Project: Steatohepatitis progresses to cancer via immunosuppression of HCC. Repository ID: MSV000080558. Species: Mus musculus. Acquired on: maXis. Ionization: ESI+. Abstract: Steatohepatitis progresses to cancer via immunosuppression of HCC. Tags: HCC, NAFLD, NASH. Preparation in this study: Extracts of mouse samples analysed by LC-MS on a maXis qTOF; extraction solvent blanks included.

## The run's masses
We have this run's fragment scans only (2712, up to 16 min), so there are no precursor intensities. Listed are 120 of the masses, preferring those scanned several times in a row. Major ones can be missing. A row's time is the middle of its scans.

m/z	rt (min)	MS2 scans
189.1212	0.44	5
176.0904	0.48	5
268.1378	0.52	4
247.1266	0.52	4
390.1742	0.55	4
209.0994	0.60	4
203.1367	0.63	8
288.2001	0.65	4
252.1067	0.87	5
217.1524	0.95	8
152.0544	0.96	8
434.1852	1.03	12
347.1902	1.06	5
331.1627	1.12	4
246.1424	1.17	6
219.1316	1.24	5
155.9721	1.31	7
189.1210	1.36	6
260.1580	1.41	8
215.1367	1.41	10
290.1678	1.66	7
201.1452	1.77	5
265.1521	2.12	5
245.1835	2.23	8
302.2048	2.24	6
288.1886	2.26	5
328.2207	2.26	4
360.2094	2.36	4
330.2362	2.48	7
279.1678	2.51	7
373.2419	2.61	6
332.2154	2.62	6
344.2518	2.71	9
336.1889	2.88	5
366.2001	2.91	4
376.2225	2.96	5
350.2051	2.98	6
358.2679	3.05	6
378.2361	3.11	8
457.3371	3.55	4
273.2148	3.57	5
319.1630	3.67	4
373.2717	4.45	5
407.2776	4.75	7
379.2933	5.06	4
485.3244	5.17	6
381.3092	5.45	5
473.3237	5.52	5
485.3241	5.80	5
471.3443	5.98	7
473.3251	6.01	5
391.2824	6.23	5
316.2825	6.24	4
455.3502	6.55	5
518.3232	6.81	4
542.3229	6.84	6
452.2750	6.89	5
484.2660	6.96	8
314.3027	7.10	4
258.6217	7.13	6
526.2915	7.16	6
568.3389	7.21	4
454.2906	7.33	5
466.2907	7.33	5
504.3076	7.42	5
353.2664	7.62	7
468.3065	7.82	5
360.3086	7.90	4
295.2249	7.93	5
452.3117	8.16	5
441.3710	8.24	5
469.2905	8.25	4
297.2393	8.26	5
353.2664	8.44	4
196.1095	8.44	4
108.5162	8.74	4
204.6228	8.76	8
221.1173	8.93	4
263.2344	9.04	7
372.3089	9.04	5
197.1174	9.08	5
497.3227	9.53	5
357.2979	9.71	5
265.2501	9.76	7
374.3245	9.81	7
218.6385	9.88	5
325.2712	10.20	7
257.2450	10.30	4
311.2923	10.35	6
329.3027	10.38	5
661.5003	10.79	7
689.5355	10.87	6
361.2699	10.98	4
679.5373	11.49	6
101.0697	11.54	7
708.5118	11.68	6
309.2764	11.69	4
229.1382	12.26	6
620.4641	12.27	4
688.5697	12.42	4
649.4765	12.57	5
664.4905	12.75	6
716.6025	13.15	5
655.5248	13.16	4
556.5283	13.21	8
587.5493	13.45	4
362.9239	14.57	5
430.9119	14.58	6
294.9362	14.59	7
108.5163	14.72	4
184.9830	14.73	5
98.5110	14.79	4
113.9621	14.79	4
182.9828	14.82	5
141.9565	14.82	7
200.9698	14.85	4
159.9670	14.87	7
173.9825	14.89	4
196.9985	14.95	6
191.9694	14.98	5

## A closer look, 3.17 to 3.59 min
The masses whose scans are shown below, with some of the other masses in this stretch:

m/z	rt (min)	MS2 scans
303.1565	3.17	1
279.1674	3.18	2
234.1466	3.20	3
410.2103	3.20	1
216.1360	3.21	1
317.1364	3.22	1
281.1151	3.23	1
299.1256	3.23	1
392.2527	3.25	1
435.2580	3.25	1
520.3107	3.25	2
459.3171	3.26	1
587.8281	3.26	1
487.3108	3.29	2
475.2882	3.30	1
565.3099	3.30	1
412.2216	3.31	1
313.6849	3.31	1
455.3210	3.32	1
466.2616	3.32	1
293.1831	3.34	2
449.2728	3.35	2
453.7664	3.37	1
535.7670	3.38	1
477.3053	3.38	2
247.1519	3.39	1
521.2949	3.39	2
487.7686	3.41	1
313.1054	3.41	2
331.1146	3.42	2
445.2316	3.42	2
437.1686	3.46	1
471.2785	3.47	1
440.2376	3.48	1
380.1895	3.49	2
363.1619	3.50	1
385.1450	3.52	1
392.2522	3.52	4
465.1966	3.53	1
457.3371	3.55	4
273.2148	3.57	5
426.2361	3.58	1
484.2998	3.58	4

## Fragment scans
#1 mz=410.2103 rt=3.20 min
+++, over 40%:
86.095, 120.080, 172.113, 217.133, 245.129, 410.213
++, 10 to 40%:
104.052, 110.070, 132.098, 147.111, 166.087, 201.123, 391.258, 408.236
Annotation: Low-mass fragments fit 120.080 C8H10N+, 86.095 C5H12N+. Possible markers: 120.080 (phenylalanine immonium), 86.095 (leucine or isoleucine immonium).

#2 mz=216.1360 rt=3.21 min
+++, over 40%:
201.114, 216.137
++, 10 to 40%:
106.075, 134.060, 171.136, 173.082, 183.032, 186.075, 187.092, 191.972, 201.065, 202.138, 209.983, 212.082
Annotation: Best ion formula, uncertain: C14H18NO+. This scan alone may not settle the call.

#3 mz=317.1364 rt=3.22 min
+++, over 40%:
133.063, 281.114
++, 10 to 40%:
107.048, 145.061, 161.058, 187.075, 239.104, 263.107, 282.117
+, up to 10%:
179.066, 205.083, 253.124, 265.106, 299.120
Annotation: C18H21O5+; most likely C18H20O5 as [M+H]+. No structure assigned. Estimated probability 0.97.
Annotated peaks: m/z 107.048 C7H7O+; m/z 133.063 C9H9O+; m/z 161.058 C10H9O2+; m/z 187.075 C12H11O2+; m/z 205.083 C12H13O3+; m/z 239.104 C16H15O2+ (loss of C2H6O3); m/z 265.106 C14H17O5+ (loss of C4H4); m/z 281.114 C18H17O3+ (loss of 2 H2O)

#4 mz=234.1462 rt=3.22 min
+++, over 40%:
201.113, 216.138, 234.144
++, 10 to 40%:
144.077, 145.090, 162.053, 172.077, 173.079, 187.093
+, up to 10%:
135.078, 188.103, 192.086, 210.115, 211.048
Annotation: Best ion formula, uncertain: C14H20NO2+. Estimated probability 0.81.
Annotated peaks: m/z 135.078 C9H11O+ (loss of C5H9NO); m/z 162.053 C9H8NO2+ (loss of C5H12); m/z 216.138 C14H18NO+ (loss of H2O)

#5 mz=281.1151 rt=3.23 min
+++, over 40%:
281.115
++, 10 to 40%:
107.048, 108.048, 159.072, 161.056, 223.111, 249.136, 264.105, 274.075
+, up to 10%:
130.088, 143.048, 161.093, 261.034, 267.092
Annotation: Best ion formula, uncertain: C18H17O3+. This scan alone may not settle the call.

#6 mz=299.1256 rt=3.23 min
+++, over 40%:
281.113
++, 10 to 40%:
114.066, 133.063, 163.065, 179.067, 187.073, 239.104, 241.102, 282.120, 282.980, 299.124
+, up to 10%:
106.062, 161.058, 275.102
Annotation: Elutes with scan 3, and together they fit one molecule, C18H20O5, as [M+H]+ there and [M+H-H2O]+ here. So this ion is probably C18H19O4+.
Annotated peaks: m/z 133.063 C9H9O+; m/z 161.058 C10H9O2+; m/z 179.067 C10H11O3+; m/z 187.073 C12H11O2+; m/z 239.104 C16H15O2+ (loss of C2H4O2); m/z 281.113 C18H17O3+ (loss of H2O); m/z 299.124 precursor
Ranked candidates for C18H18O4 [M+H]+: Enterolactone, O=C1OCC(Cc2cccc(O)c2)C1Cc1cccc(O)c1 (22%); other (78%)

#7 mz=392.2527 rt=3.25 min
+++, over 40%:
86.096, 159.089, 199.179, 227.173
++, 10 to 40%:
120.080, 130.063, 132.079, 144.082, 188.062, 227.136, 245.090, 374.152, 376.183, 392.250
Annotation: Best ion formula, uncertain: C21H34N3O4+. Estimated probability 0.59.
Annotated peaks: m/z 86.096 C5H12N+; m/z 120.080 C8H10N+; m/z 130.063 C9H8N+; m/z 132.079 C9H10N+; m/z 159.089 C10H11N2+; m/z 199.179 C11H23N2O+; m/z 227.136 C11H19N2O3+; m/z 227.173 C12H23N2O2+; m/z 392.250 precursor
Ranked candidates for C21H33N3O4 [M+H]+: Leu-Leu-Phe, CC(C)CC(N)C(=O)NC(CC(C)C)C(=O)NC(Cc1ccccc1)C(=O)O (15%); Leu-Ile-Phe, CCC(C)C(NC(=O)C(N)CC(C)C)C(=O)NC(Cc1ccccc1)C(=O)O (5%); Leu-Phe-Leu, CC(C)CC(N)C(=O)NC(Cc1ccccc1)C(=O)NC(CC(C)C)C(=O)O (5%); Ile-Ile-Phe, CCC(C)C(N)C(=O)NC(C(=O)NC(Cc1ccccc1)C(=O)O)C(C)CC (5%); CCCCC(N)C(=O)NC(CC(C)C)C(=O)NC(Cc1ccccc1)C(=O)O (4%); other (66%)

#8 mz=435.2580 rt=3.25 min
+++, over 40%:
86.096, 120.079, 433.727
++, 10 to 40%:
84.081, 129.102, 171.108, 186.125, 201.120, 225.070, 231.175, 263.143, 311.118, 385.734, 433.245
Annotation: Low-mass fragments fit 86.096 C5H12N+, 84.081 C5H10N+. Possible markers: 86.096 (leucine or isoleucine immonium), 84.081 (lysine or pipecolate immonium).

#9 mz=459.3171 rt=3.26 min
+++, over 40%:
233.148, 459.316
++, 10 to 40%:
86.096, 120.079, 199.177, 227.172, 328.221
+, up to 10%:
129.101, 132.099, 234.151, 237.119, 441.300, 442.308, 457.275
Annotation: C22H43N4O6+; most likely C22H42N4O6 as [M+H]+. No structure assigned. Estimated probability 0.92. Class: Polypeptides.
Annotated peaks: m/z 86.096 C5H12N+; m/z 120.079 C8H10N+; m/z 129.101 C6H13N2O+; m/z 199.177 C11H23N2O+; m/z 227.172 C12H23N2O2+; m/z 233.148 C10H21N2O4+; m/z 328.221 C16H30N3O4+; m/z 441.300 C22H41N4O5+ (loss of H2O); m/z 459.316 precursor

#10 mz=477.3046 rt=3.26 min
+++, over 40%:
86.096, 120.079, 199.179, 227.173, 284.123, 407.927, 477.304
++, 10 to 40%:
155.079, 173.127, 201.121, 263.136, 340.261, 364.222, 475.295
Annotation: C23H42N4NaO5+; most likely C23H42N4O5 as [M+Na]+. No structure assigned. Estimated probability 0.81. Class: Polypeptides. This ion alone may not settle the call.
Annotated peaks: m/z 86.096 C5H12N+; m/z 120.079 C8H10N+; m/z 199.179 C11H23N2O+; m/z 284.123 C12H18N3O5+; m/z 340.261 C21H35NNaO+; m/z 477.304 precursor

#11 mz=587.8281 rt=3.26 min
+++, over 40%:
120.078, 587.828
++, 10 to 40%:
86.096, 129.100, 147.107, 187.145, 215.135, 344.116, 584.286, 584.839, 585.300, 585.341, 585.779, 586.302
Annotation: Low-mass fragments fit 86.096 C5H12N+. Possible markers: 86.096 (leucine or isoleucine immonium).

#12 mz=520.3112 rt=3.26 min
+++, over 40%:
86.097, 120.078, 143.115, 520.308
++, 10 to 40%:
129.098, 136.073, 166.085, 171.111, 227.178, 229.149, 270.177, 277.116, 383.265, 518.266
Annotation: Low-mass fragments fit 86.097 C5H12N+. Possible markers: 86.097 (leucine or isoleucine immonium).

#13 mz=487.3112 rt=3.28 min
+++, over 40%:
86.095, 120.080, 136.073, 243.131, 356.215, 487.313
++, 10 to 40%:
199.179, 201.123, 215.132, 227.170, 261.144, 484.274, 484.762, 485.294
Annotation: C23H43N4O7+; most likely C23H42N4O7 as [M+H]+. No structure assigned. This scan alone may not settle the call. Estimated probability 0.88.
Annotated peaks: m/z 86.095 C5H12N+; m/z 120.080 C8H10N+; m/z 199.179 C11H23N2O+; m/z 201.123 C9H17N2O3+; m/z 243.131 C11H19N2O4+; m/z 487.313 precursor

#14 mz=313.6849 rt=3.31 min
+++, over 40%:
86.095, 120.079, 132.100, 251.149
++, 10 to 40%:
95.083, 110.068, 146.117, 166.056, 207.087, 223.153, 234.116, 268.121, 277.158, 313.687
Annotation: Low-mass fragments fit 86.095 C5H12N+. Possible markers: 86.095 (leucine or isoleucine immonium).

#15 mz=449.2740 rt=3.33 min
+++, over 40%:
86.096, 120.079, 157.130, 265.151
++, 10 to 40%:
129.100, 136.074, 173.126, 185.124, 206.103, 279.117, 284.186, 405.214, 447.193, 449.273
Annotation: The ion is C23H37N4O5+. This scan alone may not settle the call. Estimated probability 0.95.
Annotated peaks: m/z 86.096 C5H12N+; m/z 120.079 C8H10N+; m/z 129.100 C6H13N2O+; m/z 136.074 C8H10NO+; m/z 173.126 C8H17N2O2+; m/z 449.273 precursor
Ranked candidates for C23H36N4O5 [M+H]+: CC(C)CC(NC(=O)C(Cc1ccccc1)NC(=O)C(C)NC(=O)C(N)C(C)C)C(=O)O (7%); CC(C)CC(NC(=O)C(NC(=O)C(C)NC(=O)C(N)Cc1ccccc1)C(C)C)C(=O)O (in silico) (3%); other (90%)

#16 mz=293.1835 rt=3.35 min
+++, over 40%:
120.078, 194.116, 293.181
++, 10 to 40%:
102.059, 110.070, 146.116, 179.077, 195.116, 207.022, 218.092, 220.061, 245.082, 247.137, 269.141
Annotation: C16H25N2O3+; most likely C16H24N2O3 as [M+H]+. No structure assigned. This scan alone may not settle the call. Estimated probability 0.75.
Annotated peaks: m/z 146.116 C7H16NO2+; m/z 194.116 C11H16NO2+ (loss of C5H9NO); m/z 195.116 C15H15+; m/z 293.181 precursor
Ranked candidates for C16H24N2O3 [M+H]+: COC(=O)C(CC(C)C)NC(=O)C(N)Cc1ccccc1 (12%); COC(=O)C(Cc1ccccc1)NC(=O)C(N)CC(C)C (7%); CCOC(=O)C(Cc1ccccc1)NC(=O)C(N)C(C)C (4%); other (77%)

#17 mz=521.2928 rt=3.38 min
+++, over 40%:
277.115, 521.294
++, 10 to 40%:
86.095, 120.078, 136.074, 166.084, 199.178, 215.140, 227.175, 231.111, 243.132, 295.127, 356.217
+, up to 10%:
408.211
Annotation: C26H41N4O7+; most likely C26H40N4O7 as [M+H]+. No structure assigned. Estimated probability 0.94.
Annotated peaks: m/z 86.095 C5H12N+; m/z 120.078 C8H10N+; m/z 136.074 C8H10NO+; m/z 166.084 C9H12NO2+; m/z 199.178 C11H23N2O+; m/z 215.140 C15H19O+; m/z 231.111 C13H15N2O2+; m/z 243.132 C11H19N2O4+; m/z 277.115 C14H17N2O4+; m/z 295.127 C14H19N2O5+; m/z 521.294 precursor
Ranked candidates for C26H40N4O7 [M+H]+: CCC(C)C(N)C(=O)NC(C(=O)NC(CCC(=O)O)C(=O)NC(Cc1ccccc1)C(=O)O)C(C)CC (in silico) (11%); CCC(C)C(N)C(=O)NC(CC(C)C)C(=O)NC(CCC(=O)O)C(=O)NC(Cc1ccccc1)C(=O)O (in silico) (4%); CCC(C)C(NC(=O)C(N)CC(C)C)C(=O)NC(CCC(=O)O)C(=O)NC(Cc1ccccc1)C(=O)O (in silico) (4%); other (81%)

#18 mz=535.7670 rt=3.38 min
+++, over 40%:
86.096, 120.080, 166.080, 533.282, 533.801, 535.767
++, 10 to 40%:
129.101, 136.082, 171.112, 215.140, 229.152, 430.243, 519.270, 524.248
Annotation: Low-mass fragments fit 120.080 C8H10N+, 86.096 C5H12N+. Possible markers: 120.080 (phenylalanine immonium).

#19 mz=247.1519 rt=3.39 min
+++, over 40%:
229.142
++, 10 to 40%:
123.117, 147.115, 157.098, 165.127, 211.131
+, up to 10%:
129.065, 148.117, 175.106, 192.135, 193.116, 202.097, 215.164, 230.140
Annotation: C12H23O5+; most likely C12H22O5 as [M+H]+. No structure assigned. Estimated probability 0.92.
Annotated peaks: m/z 123.117 C9H15+; m/z 147.115 C11H15+; m/z 157.098 C12H13+; m/z 165.127 C11H17O+; m/z 211.131 C12H19O3+ (loss of 2 H2O); m/z 229.142 C12H21O4+ (loss of H2O)

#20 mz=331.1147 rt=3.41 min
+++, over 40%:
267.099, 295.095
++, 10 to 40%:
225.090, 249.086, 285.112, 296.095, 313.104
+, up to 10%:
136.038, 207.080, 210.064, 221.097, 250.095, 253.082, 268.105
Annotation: C18H19O6+; most likely C18H18O6 as [M+H]+. No structure assigned. Estimated probability 0.88.
Annotated peaks: m/z 207.080 C15H11O+; m/z 225.090 C15H13O2+; m/z 253.082 C16H13O3+ (loss of C2H6O3); m/z 267.099 C17H15O3+ (loss of CH2O2 + H2O); m/z 285.112 C17H17O4+ (loss of CH2O2); m/z 295.095 C18H15O4+ (loss of 2 H2O); m/z 313.104 C18H17O5+ (loss of H2O)
Ranked candidates for C18H18O6 [M+H]+: O=C(O)CCc1ccc(O)c(-c2cc(CCC(=O)O)ccc2O)c1 (26%); O=C(O)CCc1ccc(Oc2cc(CCC(=O)O)ccc2O)cc1 (8%); other (66%)

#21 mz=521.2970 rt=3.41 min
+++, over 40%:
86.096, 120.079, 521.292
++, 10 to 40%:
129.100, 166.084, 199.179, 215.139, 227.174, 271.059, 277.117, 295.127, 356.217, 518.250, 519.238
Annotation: C26H41N4O7+; most likely C26H40N4O7 as [M+H]+. No structure assigned. This scan alone may not settle the call. Estimated probability 0.92.
Annotated peaks: m/z 86.096 C5H12N+; m/z 120.079 C8H10N+; m/z 129.100 C6H13N2O+; m/z 166.084 C9H12NO2+; m/z 199.179 C11H23N2O+; m/z 227.174 C12H23N2O2+; m/z 295.127 C14H19N2O5+; m/z 521.292 precursor
Ranked candidates for C26H40N4O7 [M+H]+: CCC(C)C(N)C(=O)NC(C(=O)NC(CCC(=O)O)C(=O)NC(Cc1ccccc1)C(=O)O)C(C)CC (in silico) (10%); CCC(C)C(N)C(=O)NC(CC(C)C)C(=O)NC(CCC(=O)O)C(=O)NC(Cc1ccccc1)C(=O)O (in silico) (4%); CCC(C)C(NC(=O)C(N)CC(C)C)C(=O)NC(CCC(=O)O)C(=O)NC(Cc1ccccc1)C(=O)O (in silico) (4%); other (82%)

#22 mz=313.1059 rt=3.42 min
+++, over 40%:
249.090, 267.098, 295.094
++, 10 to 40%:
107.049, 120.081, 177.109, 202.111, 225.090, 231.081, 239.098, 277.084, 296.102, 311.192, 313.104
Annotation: Elutes with scan 20, and together they fit one molecule, C18H18O6, as [M+H]+ there and [M+H-H2O]+ here. Without that clue: Mass differences fit H2O to 295.094, 2 H2O to 277.084, CH2O2 to 267.098, CH2O2 + H2O to 249.090.

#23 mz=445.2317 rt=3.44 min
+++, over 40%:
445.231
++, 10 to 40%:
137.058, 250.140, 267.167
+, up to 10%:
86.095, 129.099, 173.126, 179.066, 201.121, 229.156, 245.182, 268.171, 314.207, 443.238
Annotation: C24H33N2O6+; most likely C24H32N2O6 as [M+H]+. No structure assigned. Estimated probability 0.75.
Annotated peaks: m/z 86.095 C5H12N+; m/z 137.058 C8H9O2+; m/z 173.126 C8H17N2O2+; m/z 179.066 C5H11N2O5+; m/z 201.121 C9H17N2O3+; m/z 229.156 C16H21O+; m/z 245.182 C12H25N2O3+; m/z 250.140 C14H20NO3+; m/z 267.167 C14H23N2O3+; m/z 314.207 C20H28NO2+; m/z 445.231 precursor
Ranked candidates for C24H32N2O6 [M+H]+: JBIR-94, COc1cc(CCC(=O)NCCCCNC(=O)CCc2ccc(O)c(OC)c2)ccc1O (43%); other (57%)

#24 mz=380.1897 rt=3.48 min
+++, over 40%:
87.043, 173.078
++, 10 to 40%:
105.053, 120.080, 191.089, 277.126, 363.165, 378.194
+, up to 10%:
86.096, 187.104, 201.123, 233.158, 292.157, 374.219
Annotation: Best ion formula, uncertain: C16H30NO9+. This ion alone may not settle the call. Estimated probability 0.61.
Annotated peaks: m/z 87.043 C4H7O2+; m/z 105.053 C4H9O3+; m/z 173.078 C8H13O4+; m/z 191.089 C8H15O5+; m/z 277.126 C12H21O7+

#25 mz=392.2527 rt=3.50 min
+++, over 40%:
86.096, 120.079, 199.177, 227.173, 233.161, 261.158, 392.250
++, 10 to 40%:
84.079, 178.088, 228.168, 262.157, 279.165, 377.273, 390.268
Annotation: Best ion formula, uncertain: C21H34N3O4+. Estimated probability 0.82.
Annotated peaks: m/z 84.079 C5H10N+; m/z 86.096 C5H12N+; m/z 120.079 C8H10N+; m/z 199.177 C11H23N2O+; m/z 227.173 C12H23N2O2+; m/z 228.168 C11H22N3O2+; m/z 233.161 C14H21N2O+; m/z 261.158 C15H21N2O2+; m/z 262.157 C19H20N+; m/z 279.165 C15H23N2O3+; m/z 392.250 precursor
Ranked candidates for C21H33N3O4 [M+H]+: Leu-Leu-Phe, CC(C)CC(N)C(=O)NC(CC(C)C)C(=O)NC(Cc1ccccc1)C(=O)O (14%); Leu-Phe-Leu, CC(C)CC(N)C(=O)NC(Cc1ccccc1)C(=O)NC(CC(C)C)C(=O)O (11%); Ile-Phe-Leu, CCC(C)C(N)C(=O)NC(Cc1ccccc1)C(=O)NC(CC(C)C)C(=O)O (8%); Ile-Leu-Phe, CCC(C)C(N)C(=O)NC(CC(C)C)C(=O)NC(Cc1ccccc1)C(=O)O (6%); Leu-Phe-Ile, CCC(C)C(NC(=O)C(Cc1ccccc1)NC(=O)C(N)CC(C)C)C(=O)O (6%); other (55%)

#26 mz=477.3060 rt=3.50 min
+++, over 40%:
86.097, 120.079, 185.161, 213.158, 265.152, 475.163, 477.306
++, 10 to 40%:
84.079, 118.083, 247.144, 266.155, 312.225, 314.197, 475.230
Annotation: Low-mass fragments fit 86.097 C5H12N+, 84.079 C5H10N+. Possible markers: 86.097 (leucine or isoleucine immonium), 84.079 (lysine or pipecolate immonium).

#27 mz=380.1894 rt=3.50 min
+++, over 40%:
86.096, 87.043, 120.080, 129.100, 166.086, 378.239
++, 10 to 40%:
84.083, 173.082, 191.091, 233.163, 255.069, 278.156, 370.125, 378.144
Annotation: Low-mass fragments fit 120.080 C8H10N+, 87.043 C4H7O2+, 86.096 C5H12N+. Possible markers: 120.080 (phenylalanine immonium), 86.096 (leucine or isoleucine immonium).

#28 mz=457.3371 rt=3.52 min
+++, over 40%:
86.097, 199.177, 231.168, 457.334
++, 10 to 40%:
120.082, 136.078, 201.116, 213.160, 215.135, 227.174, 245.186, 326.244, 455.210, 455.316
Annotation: C23H45N4O5+; most likely C23H44N4O5 as [M+H]+. No structure assigned. Estimated probability 0.88.
Annotated peaks: m/z 86.097 C5H12N+; m/z 199.177 C11H23N2O+; m/z 213.160 C11H21N2O2+; m/z 227.174 C12H23N2O2+; m/z 231.168 C11H23N2O3+; m/z 326.244 C22H32NO+; m/z 457.334 precursor

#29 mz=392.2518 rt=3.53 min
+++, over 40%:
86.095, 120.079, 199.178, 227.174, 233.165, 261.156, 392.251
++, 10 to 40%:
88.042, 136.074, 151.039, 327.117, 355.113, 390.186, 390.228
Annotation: Tentatively Phe-Ile-Leu, CCC(C)C(NC(=O)C(N)Cc1ccccc1)C(=O)NC(CC(C)C)C(=O)O or a related isomer (C21H33N3O4, [M+H]+). This scan alone may not settle the call. Estimated probability 0.52.
Annotated peaks: m/z 86.095 C5H12N+; m/z 120.079 C8H10N+; m/z 136.074 C8H10NO+; m/z 199.178 C11H23N2O+; m/z 227.174 C12H23N2O2+; m/z 261.156 C15H21N2O2+; m/z 392.251 precursor

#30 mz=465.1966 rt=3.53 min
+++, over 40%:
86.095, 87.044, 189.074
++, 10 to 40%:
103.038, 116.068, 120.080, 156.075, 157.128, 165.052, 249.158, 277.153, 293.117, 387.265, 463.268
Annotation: Low-mass fragments fit 120.080 C8H10N+, 116.068 C5H10NO2+, 103.038 C4H7O3+, 87.044 C4H7O2+, 86.095 C5H12N+. Possible markers: 120.080 (phenylalanine immonium), 86.095 (leucine or isoleucine immonium).

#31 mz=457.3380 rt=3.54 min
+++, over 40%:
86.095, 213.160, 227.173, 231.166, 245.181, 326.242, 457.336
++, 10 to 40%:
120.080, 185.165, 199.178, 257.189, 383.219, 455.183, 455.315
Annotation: C23H45N4O5+; most likely C23H44N4O5 as [M+H]+. No structure assigned. This scan alone may not settle the call. Estimated probability 0.91.
Annotated peaks: m/z 86.095 C5H12N+; m/z 120.080 C8H10N+; m/z 185.165 C10H21N2O+; m/z 199.178 C11H23N2O+; m/z 213.160 C16H21+; m/z 227.173 C12H23N2O2+; m/z 231.166 C11H23N2O3+; m/z 245.181 C12H25N2O3+; m/z 457.336 precursor

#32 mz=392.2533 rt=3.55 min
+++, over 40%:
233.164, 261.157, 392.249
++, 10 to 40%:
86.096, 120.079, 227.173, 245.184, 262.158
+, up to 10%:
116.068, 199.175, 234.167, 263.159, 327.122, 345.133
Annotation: Tentatively Phe-Ile-Leu, CCC(C)C(NC(=O)C(N)Cc1ccccc1)C(=O)NC(CC(C)C)C(=O)O or a related isomer (C21H33N3O4, [M+H]+). Estimated probability 0.52. Class: Polypeptides.
Annotated peaks: m/z 86.096 C5H12N+; m/z 120.079 C8H10N+; m/z 227.173 C12H23N2O2+; m/z 233.164 C14H21N2O+; m/z 245.184 C12H25N2O3+; m/z 261.157 C15H21N2O2+; m/z 392.249 precursor

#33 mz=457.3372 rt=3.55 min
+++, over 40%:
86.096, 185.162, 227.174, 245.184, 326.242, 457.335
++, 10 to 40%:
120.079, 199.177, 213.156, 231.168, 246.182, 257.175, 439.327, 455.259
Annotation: Best ion formula, uncertain: C23H45N4O5+. Estimated probability 0.59.
Annotated peaks: m/z 86.096 C5H12N+; m/z 120.079 C8H10N+; m/z 185.162 C10H21N2O+; m/z 199.177 C11H23N2O+; m/z 213.156 C11H21N2O2+; m/z 227.174 C12H23N2O2+; m/z 231.168 C11H23N2O3+; m/z 245.184 C12H25N2O3+; m/z 246.182 C16H24NO+; m/z 439.327 C23H43N4O4+ (loss of H2O); m/z 457.335 precursor

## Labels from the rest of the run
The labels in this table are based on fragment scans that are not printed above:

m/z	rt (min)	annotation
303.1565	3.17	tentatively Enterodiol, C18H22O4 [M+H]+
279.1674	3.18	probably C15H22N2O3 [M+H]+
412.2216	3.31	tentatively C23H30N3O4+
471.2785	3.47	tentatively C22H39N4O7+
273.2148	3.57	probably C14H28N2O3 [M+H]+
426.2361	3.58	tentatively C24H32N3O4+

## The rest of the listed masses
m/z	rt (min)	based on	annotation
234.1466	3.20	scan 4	tentatively C14H20NO2+
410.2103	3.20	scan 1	unassigned
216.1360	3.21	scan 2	tentatively C14H18NO+
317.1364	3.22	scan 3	probably C18H20O5 [M+H]+
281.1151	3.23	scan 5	tentatively C18H17O3+
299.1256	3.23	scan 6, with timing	probably [M+H-H2O]+ of the molecule that gives 317.1364 (C18H20O5)
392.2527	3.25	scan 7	tentatively C21H34N3O4+
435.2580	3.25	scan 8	unassigned
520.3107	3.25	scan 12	unassigned
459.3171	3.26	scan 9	probably C22H42N4O6 [M+H]+
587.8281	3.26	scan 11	unassigned
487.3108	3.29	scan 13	probably C23H42N4O7 [M+H]+
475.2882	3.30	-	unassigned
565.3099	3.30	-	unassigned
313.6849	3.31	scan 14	unassigned
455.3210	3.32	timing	probably [M+H]+ of the molecule that gives 477.3053 (C23H42N4O5)
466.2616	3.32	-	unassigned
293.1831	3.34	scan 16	probably C16H24N2O3 [M+H]+
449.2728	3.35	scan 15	probably C23H37N4O5+
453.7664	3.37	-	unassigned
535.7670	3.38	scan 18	unassigned
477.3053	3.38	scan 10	probably C23H42N4O5 [M+Na]+
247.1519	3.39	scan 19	probably C12H22O5 [M+H]+
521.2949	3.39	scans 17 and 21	probably C26H40N4O7 [M+H]+
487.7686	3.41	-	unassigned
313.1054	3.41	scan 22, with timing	probably [M+H-H2O]+ of the molecule that gives 331.1146 (C18H18O6)
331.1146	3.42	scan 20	probably C18H18O6 [M+H]+
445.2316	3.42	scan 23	probably C24H32N2O6 [M+H]+
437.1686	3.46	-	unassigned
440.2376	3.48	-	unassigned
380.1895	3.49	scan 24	tentatively C16H30NO9+
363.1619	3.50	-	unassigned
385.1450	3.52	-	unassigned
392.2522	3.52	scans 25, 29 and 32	tentatively Phe-Ile-Leu or an isomer, C21H33N3O4 [M+H]+
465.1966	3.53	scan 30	unassigned
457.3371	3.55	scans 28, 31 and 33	probably C23H44N4O5 [M+H]+
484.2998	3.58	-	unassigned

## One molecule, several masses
- At 3.22 min, 2 masses probably come from one molecule, C18H20O5: 317.1364 [M+H]+ and 299.1256 [M+H-H2O]+.
- At 3.38 min, 2 masses probably come from one molecule, C23H42N4O5: 477.3053 [M+Na]+ and 455.3210 [M+H]+.
- At 3.42 min, 2 masses probably come from one molecule, C18H18O6: 331.1146 [M+H]+ and 313.1054 [M+H-H2O]+.